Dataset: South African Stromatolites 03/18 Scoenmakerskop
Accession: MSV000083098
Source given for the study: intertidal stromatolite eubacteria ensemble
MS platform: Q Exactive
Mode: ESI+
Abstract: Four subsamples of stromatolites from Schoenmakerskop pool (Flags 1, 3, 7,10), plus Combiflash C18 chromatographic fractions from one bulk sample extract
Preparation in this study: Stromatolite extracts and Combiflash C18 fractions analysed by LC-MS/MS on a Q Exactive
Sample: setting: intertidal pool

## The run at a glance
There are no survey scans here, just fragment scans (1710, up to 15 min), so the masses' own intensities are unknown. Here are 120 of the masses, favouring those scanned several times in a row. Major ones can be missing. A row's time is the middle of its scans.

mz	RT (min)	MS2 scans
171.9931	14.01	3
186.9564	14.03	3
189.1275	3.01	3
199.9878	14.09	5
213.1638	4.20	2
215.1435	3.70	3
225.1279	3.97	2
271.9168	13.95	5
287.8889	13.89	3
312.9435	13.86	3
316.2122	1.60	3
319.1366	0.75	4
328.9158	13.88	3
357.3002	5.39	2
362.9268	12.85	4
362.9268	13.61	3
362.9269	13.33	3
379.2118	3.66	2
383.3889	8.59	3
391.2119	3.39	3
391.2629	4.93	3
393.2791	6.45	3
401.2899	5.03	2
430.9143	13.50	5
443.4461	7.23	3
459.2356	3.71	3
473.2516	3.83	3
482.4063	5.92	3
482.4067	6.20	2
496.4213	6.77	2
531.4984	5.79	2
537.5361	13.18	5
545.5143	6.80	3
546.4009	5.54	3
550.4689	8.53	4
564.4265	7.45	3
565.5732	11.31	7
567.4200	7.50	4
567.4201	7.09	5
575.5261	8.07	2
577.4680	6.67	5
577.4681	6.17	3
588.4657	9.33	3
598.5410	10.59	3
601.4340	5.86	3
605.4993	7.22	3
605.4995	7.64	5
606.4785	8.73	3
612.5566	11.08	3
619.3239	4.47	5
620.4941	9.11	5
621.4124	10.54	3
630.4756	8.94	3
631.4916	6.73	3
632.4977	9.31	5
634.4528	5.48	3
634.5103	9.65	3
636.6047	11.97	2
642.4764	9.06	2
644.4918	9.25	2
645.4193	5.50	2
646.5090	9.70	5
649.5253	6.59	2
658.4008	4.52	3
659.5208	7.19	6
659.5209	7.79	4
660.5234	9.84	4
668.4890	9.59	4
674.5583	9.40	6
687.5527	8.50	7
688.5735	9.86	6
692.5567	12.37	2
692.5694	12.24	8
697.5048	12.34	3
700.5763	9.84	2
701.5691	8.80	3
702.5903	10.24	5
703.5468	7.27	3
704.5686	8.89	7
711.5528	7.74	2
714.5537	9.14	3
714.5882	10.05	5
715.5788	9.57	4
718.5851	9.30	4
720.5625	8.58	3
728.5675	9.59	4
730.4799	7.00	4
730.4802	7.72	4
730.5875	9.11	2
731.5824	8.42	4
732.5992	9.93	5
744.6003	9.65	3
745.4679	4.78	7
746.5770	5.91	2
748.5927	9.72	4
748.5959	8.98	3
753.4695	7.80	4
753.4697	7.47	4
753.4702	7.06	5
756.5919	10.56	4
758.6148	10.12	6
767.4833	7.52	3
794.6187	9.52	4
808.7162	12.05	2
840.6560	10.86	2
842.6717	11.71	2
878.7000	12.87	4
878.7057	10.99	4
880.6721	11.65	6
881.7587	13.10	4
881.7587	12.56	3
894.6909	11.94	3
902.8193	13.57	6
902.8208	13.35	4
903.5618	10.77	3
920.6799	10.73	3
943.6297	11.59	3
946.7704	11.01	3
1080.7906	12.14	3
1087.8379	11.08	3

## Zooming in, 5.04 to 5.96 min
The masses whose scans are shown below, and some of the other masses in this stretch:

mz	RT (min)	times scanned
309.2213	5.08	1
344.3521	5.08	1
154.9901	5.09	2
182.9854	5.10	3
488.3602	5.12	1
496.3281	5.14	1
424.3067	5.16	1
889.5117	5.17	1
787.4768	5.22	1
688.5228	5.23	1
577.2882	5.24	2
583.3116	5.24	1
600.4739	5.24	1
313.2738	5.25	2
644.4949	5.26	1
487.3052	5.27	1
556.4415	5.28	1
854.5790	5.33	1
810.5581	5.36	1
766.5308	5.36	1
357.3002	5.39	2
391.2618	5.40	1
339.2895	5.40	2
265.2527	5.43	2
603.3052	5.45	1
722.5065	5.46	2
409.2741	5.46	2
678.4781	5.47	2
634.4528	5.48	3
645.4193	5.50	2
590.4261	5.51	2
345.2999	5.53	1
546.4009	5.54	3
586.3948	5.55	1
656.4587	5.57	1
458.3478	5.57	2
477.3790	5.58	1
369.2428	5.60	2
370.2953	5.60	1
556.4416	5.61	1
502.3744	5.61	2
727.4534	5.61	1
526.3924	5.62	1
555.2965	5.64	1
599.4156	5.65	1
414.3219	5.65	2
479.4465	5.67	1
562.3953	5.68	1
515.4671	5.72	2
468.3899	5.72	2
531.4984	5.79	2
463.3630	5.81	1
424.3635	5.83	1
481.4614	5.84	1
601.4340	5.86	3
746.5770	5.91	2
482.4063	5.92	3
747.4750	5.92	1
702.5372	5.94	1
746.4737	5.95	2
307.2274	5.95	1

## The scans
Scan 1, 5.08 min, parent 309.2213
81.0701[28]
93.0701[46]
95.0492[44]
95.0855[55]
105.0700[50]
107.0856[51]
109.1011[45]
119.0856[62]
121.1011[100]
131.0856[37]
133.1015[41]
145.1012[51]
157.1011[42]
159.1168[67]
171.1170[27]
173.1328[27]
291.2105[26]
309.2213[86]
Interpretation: Composition C22H29O+; not identified further. This scan alone may not settle the call.
Fragment ions:
81.0701 C6H9+
93.0701 C7H9+
95.0492 C6H7O+
95.0855 C7H11+
105.0700 C8H9+
107.0856 C8H11+
109.1011 C8H13+
119.0856 C9H11+
131.0856 C10H11+
133.1015 C10H13+
145.1012 C11H13+
157.1011 C12H13+
159.1168 C12H15+
171.1170 C13H15+
173.1328 C13H17+
291.2105 C22H27+ (H2O lost)
309.2213 precursor

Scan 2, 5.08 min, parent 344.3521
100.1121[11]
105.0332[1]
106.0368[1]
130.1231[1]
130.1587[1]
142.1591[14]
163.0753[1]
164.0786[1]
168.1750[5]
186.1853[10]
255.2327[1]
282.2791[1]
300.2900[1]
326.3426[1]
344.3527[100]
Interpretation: Ion C21H46NO2+, likely [M+H]+ of C21H45NO2; structure open.
Possible structures for C21H45NO2 [M+H]+ (probability):
CCCCCCCCCCOCC(O)CN(CCCC)CCCC (in silico) 11%
something else 89%
Fragment ions:
100.1121 C6H14N+
130.1231 C7H16NO+
130.1587 C8H20N+
142.1591 C9H20N+
168.1750 C11H22N+
186.1853 C11H24NO+
282.2791 C18H36NO+
300.2900 C18H38NO2+ (C3H8 lost)
326.3426 C21H44NO+ (H2O lost)
344.3527 precursor

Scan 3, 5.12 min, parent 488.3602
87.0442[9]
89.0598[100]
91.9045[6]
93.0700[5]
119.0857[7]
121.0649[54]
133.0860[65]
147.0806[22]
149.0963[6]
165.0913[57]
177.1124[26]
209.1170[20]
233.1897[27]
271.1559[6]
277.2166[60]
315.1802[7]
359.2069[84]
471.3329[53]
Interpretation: [M+NH4]+ of C26H46O7, probably CC(C)(C)CC(C)(C)c1ccc(OCCOCCOCCOCCOCCOCCO)cc1. Likely class: Benzene and substituted derivatives.
Possible structures for C26H46O7 [M+NH4]+ (probability):
CC(C)(C)CC(C)(C)c1ccc(OCCOCCOCCOCCOCCOCCO)cc1 78%
something else 22%
Fragment ions:
87.0442 C4H7O2+
93.0700 C7H9+
119.0857 C9H11+
121.0649 C8H9O+
147.0806 C10H11O+
149.0963 C10H13O+
165.0913 C10H13O2+
209.1170 C12H17O3+
233.1897 C16H25O+ from *CCOc1ccc(C(C)(C)CC(C)(C)C)cc1
315.1802 C16H27O6+
359.2069 C18H31O7+ from *c1ccc(OCCOCCOCCOCCOCCOCCO)cc1
471.3329 C26H47O7+ (NH3 lost)

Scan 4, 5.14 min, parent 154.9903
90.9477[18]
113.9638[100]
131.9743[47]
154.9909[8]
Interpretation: Reads as iron adduct ion (FeC4H7N2O+).

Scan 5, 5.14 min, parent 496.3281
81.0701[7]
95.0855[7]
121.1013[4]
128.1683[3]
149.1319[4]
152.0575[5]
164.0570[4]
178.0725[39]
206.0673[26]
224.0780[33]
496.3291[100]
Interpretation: Small ions: 149.1319 C11H17+, 95.0855 C7H11+, 81.0701 C6H9+. Formula: undetermined. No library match.

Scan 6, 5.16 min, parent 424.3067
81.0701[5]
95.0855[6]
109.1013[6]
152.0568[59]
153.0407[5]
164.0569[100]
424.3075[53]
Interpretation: Tentative composition C25H38N5O+.
Possible structures for C25H37N5O [M+H]+ (probability):
C=C1CCCC2C1(C)CCC(C)C2(C)CCC1(C)CCn2cnc3ncnc(c32)N1O 17%
C=C1CCC2C(C)(C)CCCC2(C)C1CCC(C)=CCn1c(=O)[nH]c2ncnc(N)c21 (in silico) 6%
something else 77%
Fragment ions:
81.0701 C6H9+
95.0855 C7H11+
109.1013 C8H13+
152.0568 C5H6N5O+
164.0569 C6H6N5O+
424.3075 precursor

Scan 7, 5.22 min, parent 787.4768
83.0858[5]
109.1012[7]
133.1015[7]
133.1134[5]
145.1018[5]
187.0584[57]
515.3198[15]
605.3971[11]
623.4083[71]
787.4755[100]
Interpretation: Tentative composition C46H68NaO9+.
Fragment ions:
83.0858 C6H11+
109.1012 C8H13+
133.1015 C10H13+
145.1018 C11H13+
187.0584 C6H12NaO5+
605.3971 C40H54NaO3+
623.4083 C40H56NaO4+
787.4755 precursor

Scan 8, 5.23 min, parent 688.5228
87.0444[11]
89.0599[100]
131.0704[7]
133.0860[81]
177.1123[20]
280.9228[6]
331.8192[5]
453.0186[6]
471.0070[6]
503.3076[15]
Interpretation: Ion C34H74NO12+, likely [M+NH4]+ of C34H70O12; structure open. Likely class: Organooxygen compounds.
Possible structures for C34H70O12 [M+NH4]+ (probability):
CCCCCCCCCCCCOCCOCCOCCOCCOCCOCCOCCOCCOCCOCCOCCO 36%
CCCCCCCCCCC(C)OCCOCCOCCOCCOCCOCCOCCOCCOCCOCCOCCO (in silico) 4%
something else 60%
Fragment ions:
87.0444 C4H7O2+
89.0599 C4H9O2+
131.0704 C6H11O3+
133.0860 C6H13O3+
177.1123 C8H17O4+
503.3076 C22H47O12+

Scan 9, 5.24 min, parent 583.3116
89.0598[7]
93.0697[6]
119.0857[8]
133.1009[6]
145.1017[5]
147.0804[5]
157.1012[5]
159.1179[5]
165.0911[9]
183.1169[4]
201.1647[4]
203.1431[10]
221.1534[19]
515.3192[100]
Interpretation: Tentative composition C30H47O11+.

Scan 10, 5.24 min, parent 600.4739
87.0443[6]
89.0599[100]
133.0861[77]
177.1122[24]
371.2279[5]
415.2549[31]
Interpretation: Small ions: 133.0861 C6H13O3+, 89.0599 C4H9O2+, 87.0443 C4H7O2+. Possible markers: 133.0861 (polyethylene glycol unit), 89.0599 (polyethylene glycol unit). Formula: undetermined. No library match.

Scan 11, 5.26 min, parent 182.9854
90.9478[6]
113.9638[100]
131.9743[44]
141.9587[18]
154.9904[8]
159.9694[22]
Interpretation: Reads as inorganic or metal-containing ion.

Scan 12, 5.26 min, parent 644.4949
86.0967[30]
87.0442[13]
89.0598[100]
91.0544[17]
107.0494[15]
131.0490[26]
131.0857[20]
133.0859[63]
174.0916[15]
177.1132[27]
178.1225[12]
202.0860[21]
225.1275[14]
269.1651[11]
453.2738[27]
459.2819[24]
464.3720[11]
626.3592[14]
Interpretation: Tentative composition C32H70NO11+. Likely class: Organooxygen compounds.
Fragment ions:
87.0442 C4H7O2+
89.0598 C4H9O2+
91.0544 C7H7+
107.0494 C7H7O+
131.0490 C9H7O+
131.0857 C10H11+
133.0859 C6H13O3+
174.0916 C11H12NO+
177.1132 C8H17O4+
178.1225 C11H16NO+
202.0860 C12H12NO2+
225.1275 C16H17O+
459.2819 C20H43O11+

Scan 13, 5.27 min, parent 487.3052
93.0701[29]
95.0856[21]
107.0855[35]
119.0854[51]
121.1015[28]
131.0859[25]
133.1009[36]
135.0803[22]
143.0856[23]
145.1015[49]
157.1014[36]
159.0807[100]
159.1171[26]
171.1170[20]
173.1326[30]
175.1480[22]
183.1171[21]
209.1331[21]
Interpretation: Tentative composition C29H43O6+.
Fragment ions:
93.0701 C7H9+
95.0856 C7H11+
107.0855 C8H11+
119.0854 C9H11+
131.0859 C10H11+
133.1009 C10H13+
135.0803 C9H11O+
143.0856 C11H11+
145.1015 C11H13+
157.1014 C12H13+
159.0807 C11H11O+
159.1171 C12H15+
171.1170 C13H15+
173.1326 C13H17+
175.1480 C13H19+
183.1171 C14H15+
209.1331 C16H17+

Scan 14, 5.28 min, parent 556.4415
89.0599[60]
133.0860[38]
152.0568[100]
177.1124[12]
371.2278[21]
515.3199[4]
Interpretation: Composition C28H62NO9+; not identified further. Likely class: Organooxygen compounds.
Fragment ions:
89.0599 C4H9O2+
133.0860 C6H13O3+
177.1124 C8H17O4+
371.2278 C16H35O9+

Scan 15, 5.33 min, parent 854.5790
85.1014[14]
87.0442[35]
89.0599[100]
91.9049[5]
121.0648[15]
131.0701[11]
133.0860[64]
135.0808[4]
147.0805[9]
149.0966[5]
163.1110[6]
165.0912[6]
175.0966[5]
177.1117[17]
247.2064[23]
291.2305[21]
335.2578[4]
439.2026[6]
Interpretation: Tentatively CCCCCCCCCc1ccc(OCCOCCOCCOCCOCCOCCOCCOCCOCCOCCOCCOCCOCCOCCO)cc1 (C43H80O15, [M+NH4]+).
Possible structures for C43H80O15 [M+NH4]+ (probability):
CCCCCCCCCc1ccc(OCCOCCOCCOCCOCCOCCOCCOCCOCCOCCOCCOCCOCCOCCO)cc1 52%
CCCCCCC(C)(C)c1ccc(OCCOCCOCCOCCOCCOCCOCCOCCOCCOCCOCCOCCOCCOCCO)cc1 5%
something else 43%
Fragment ions:
85.1014 C6H13+
87.0442 C4H7O2+
89.0599 C4H9O2+
121.0648 C8H9O+
131.0701 C6H11O3+
133.0860 C6H13O3+
135.0808 C9H11O+
147.0805 C10H11O+
149.0966 C10H13O+
163.1110 C11H15O+
165.0912 C10H13O2+
175.0966 C8H15O4+
177.1117 C8H17O4+
247.2064 C17H27O+
335.2578 C21H35O3+

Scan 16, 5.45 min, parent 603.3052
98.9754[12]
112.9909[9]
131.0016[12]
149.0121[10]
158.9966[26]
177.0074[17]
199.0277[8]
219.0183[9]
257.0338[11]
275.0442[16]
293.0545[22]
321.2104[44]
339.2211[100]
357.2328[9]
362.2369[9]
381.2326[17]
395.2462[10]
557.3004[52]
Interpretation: Neutral losses: CH2O2 to 557.3004. Ranked ion formulas (unconfirmed): C26H53O11P2+ 0.10. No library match.

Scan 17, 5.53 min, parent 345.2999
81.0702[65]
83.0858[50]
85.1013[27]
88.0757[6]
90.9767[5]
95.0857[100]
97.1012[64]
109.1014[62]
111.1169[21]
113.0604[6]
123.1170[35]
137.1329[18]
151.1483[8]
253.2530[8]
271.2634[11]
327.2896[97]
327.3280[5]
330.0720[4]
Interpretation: Ion C20H41O4+, likely [M+H]+ of C20H40O4; structure open. Likely class: Glycerolipids.
Fragment ions:
81.0702 C6H9+
83.0858 C6H11+
85.1013 C6H13+
95.0857 C7H11+
97.1012 C7H13+
109.1014 C8H13+
111.1169 C8H15+
113.0604 C6H9O2+
123.1170 C9H15+
137.1329 C10H17+
151.1483 C11H19+
253.2530 C17H33O+ (C3H8O3 lost)
271.2634 C17H35O2+ (C3H6O2 lost)
327.2896 C20H39O3+ (H2O lost)

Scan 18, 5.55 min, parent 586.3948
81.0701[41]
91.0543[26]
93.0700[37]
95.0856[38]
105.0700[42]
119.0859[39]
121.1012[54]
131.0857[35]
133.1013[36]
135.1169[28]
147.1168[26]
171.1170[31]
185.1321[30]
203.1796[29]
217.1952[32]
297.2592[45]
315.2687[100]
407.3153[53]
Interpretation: Ranked ion formulas (unconfirmed): C31H56NO9+ 0.73. If C31H56NO9+: fragments: 407.3153 C25H43O4+, 315.2687 C22H35O+, 297.2592 C22H33+, 217.1952 C16H25+, 203.1796 C15H23+, 185.1321 C14H17+, 171.1170 C13H15+, 147.1168 C11H15+, 135.1169 C10H15+, 133.1013 C10H13+, 131.0857 C10H11+, 119.0859 C9H11+, 105.0700 C8H9+, 95.0856 C7H11+, 93.0700 C7H9+, 91.0543 C7H7+, 81.0701 C6H9+. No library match.

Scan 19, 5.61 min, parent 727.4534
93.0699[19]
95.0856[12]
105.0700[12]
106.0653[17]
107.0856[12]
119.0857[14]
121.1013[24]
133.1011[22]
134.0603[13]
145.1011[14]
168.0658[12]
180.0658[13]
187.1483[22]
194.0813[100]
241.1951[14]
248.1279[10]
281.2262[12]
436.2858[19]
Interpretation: Small ions: 168.0658 C8H10NO3+, 145.1011 C11H13+, 133.1011 C10H13+, 119.0857 C9H11+, 107.0856 C8H11+, 106.0653 C7H8N+, 105.0700 C8H9+, 95.0856 C7H11+, 93.0699 C7H9+. Ranked ion formulas (unconfirmed): C41H63N2O9+ 0.14. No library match.

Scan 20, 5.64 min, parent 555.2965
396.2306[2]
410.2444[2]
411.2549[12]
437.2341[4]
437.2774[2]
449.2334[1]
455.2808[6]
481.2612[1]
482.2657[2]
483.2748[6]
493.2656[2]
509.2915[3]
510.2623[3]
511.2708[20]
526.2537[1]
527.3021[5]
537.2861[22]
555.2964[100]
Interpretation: Neutral losses: H2O to 537.2861, CO to 527.3021, CH2O2 to 509.2915. Formula: undetermined. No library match.

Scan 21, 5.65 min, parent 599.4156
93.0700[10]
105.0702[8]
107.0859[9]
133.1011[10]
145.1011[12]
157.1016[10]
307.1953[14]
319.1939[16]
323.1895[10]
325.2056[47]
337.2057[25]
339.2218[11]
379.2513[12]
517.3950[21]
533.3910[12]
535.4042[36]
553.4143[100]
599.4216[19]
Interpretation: Small ions: 157.1016 C12H13+, 145.1011 C11H13+, 133.1011 C10H13+, 107.0859 C8H11+, 105.0702 C8H9+, 93.0700 C7H9+. Formula: undetermined. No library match.

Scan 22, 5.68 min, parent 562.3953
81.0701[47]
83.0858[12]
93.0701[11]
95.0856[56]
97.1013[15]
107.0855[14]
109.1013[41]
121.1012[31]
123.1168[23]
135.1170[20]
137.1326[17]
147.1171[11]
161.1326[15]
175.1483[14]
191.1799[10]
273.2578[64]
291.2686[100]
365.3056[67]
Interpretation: Ranked ion formulas (unconfirmed): C29H56NO9+ 0.76. If C29H56NO9+: fragment formulas: 365.3056 C23H41O3+, 291.2686 C20H35O+, 273.2578 C20H33+, 191.1799 C14H23+, 175.1483 C13H19+, 161.1326 C12H17+, 147.1171 C11H15+, 137.1326 C10H17+, 135.1170 C10H15+, 123.1168 C9H15+, 109.1013 C8H13+, 107.0855 C8H11+, 97.1013 C7H13+, 95.0856 C7H11+, 93.0701 C7H9+, 83.0858 C6H11+, 81.0701 C6H9+. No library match.

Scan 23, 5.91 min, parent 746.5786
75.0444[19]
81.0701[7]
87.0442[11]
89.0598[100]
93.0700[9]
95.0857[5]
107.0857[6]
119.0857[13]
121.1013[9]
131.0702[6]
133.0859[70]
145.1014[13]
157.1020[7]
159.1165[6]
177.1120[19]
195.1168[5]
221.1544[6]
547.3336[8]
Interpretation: Ranked ion formulas (unconfirmed): C41H80NO10+ 0.84. The first would be C41H79NO10 as [M+H]+. If C41H80NO10+: assigned ions: 221.1544 C14H21O2+, 195.1168 C15H15+, 159.1165 C12H15+, 157.1020 C12H13+, 145.1014 C11H13+, 131.0702 C6H11O3+, 119.0857 C9H11+, 107.0857 C8H11+, 95.0857 C7H11+, 93.0700 C7H9+, 87.0442 C4H7O2+, 81.0701 C6H9+, 75.0444 C3H7O2+. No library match.

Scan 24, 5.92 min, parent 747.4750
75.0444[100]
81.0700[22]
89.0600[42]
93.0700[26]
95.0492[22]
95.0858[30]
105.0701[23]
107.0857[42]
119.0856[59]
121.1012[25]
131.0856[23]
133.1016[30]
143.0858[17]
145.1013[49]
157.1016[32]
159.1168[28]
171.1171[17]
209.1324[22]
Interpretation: Ranked ion formulas (unconfirmed): C35H71O16+ 0.50. The first would be C35H70O16 as [M+H]+. If C35H71O16+: fragment formulas: 209.1324 C16H17+, 171.1171 C13H15+, 159.1168 C12H15+, 157.1016 C12H13+, 145.1013 C11H13+, 143.0858 C11H11+, 133.1016 C10H13+, 131.0856 C10H11+, 119.0856 C9H11+, 107.0857 C8H11+, 105.0701 C8H9+, 95.0858 C7H11+, 95.0492 C6H7O+, 93.0700 C7H9+, 89.0600 C4H9O2+, 81.0700 C6H9+, 75.0444 C3H7O2+. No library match.

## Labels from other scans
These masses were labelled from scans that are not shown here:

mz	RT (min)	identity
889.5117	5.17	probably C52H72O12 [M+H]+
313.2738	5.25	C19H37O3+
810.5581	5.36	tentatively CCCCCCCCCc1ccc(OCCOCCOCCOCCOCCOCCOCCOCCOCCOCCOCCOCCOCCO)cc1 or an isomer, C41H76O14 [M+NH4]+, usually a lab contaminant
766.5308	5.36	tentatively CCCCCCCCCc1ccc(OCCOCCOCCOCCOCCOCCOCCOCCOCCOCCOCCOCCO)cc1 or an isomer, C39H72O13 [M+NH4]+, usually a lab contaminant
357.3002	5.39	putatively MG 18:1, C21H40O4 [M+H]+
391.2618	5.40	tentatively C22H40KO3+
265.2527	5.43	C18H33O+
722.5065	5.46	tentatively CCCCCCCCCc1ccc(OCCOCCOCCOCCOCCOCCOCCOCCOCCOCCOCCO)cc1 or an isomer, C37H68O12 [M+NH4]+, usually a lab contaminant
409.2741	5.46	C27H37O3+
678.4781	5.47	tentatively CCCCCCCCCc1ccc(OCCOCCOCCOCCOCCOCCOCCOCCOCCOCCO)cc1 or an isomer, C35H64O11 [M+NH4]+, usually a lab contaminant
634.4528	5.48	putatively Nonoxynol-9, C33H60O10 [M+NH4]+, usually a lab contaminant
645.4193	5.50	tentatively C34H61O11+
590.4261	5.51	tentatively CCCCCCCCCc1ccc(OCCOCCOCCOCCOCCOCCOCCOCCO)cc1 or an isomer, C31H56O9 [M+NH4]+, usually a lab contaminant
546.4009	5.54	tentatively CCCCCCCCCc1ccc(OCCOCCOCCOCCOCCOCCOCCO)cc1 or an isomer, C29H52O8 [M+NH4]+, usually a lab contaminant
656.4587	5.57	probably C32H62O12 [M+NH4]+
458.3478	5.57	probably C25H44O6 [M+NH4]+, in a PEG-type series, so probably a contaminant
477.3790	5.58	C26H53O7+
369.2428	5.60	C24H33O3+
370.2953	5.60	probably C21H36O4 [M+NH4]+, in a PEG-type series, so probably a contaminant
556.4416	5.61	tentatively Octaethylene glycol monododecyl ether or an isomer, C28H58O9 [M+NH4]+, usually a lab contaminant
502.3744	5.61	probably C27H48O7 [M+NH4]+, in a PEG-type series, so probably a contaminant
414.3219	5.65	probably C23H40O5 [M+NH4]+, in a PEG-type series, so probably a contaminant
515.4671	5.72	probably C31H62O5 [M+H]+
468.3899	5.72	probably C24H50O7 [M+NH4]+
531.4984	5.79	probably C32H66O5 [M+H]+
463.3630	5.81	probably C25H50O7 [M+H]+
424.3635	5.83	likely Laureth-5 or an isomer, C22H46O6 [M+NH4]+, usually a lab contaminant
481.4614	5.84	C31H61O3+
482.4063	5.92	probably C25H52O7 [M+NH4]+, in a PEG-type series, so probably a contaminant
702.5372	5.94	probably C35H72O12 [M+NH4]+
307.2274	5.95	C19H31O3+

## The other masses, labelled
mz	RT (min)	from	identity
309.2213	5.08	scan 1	probably C22H29O+
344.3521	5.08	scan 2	probably C21H45NO2 [M+H]+
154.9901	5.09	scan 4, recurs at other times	probably an iron adduct ion (perhaps background, or a peak's tail)
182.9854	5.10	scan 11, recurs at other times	probably an inorganic or metal-containing ion (perhaps background, or a peak's tail)
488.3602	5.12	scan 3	likely CC(C)(C)CC(C)(C)c1ccc(OCCOCCOCCOCCOCCOCCO)cc1, C26H46O7 [M+NH4]+, usually a lab contaminant
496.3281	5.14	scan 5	not assigned
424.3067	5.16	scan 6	tentatively C25H38N5O+
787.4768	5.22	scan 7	tentatively C46H68NaO9+
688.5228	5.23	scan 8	probably C34H70O12 [M+NH4]+
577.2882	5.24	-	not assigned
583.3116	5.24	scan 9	tentatively C30H47O11+
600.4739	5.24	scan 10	not assigned
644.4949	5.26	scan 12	tentatively C32H70NO11+
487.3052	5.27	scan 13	tentatively C29H43O6+
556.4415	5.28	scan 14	C28H62NO9+
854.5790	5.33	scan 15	tentatively CCCCCCCCCc1ccc(OCCOCCOCCOCCOCCOCCOCCOCCOCCOCCOCCOCCOCCOCCO)cc1, C43H80O15 [M+NH4]+, usually a lab contaminant
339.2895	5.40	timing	probably [M+H-H2O]+ of the molecule that gives 357.3002 (putatively MG 18:1)
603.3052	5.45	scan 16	not assigned
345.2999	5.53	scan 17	probably C20H40O4 [M+H]+
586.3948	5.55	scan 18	not assigned
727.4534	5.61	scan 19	not assigned
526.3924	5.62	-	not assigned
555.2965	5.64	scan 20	not assigned
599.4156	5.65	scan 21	not assigned
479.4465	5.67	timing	probably [M+H-2H2O]+ of the molecule that gives 515.4671 (C31H62O5)
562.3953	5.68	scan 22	not assigned
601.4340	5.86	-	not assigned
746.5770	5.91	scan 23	not assigned
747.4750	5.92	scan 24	not assigned
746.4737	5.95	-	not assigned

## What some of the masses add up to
- At 5.39 min, 2 masses probably come from one molecule, putatively MG 18:1 (C21H40O4): 357.3002 [M+H]+ and 339.2895 [M+H-H2O]+.
- At 5.72 min, 2 masses probably come from one molecule, C31H62O5: 515.4671 [M+H]+ and 479.4465 [M+H-2H2O]+.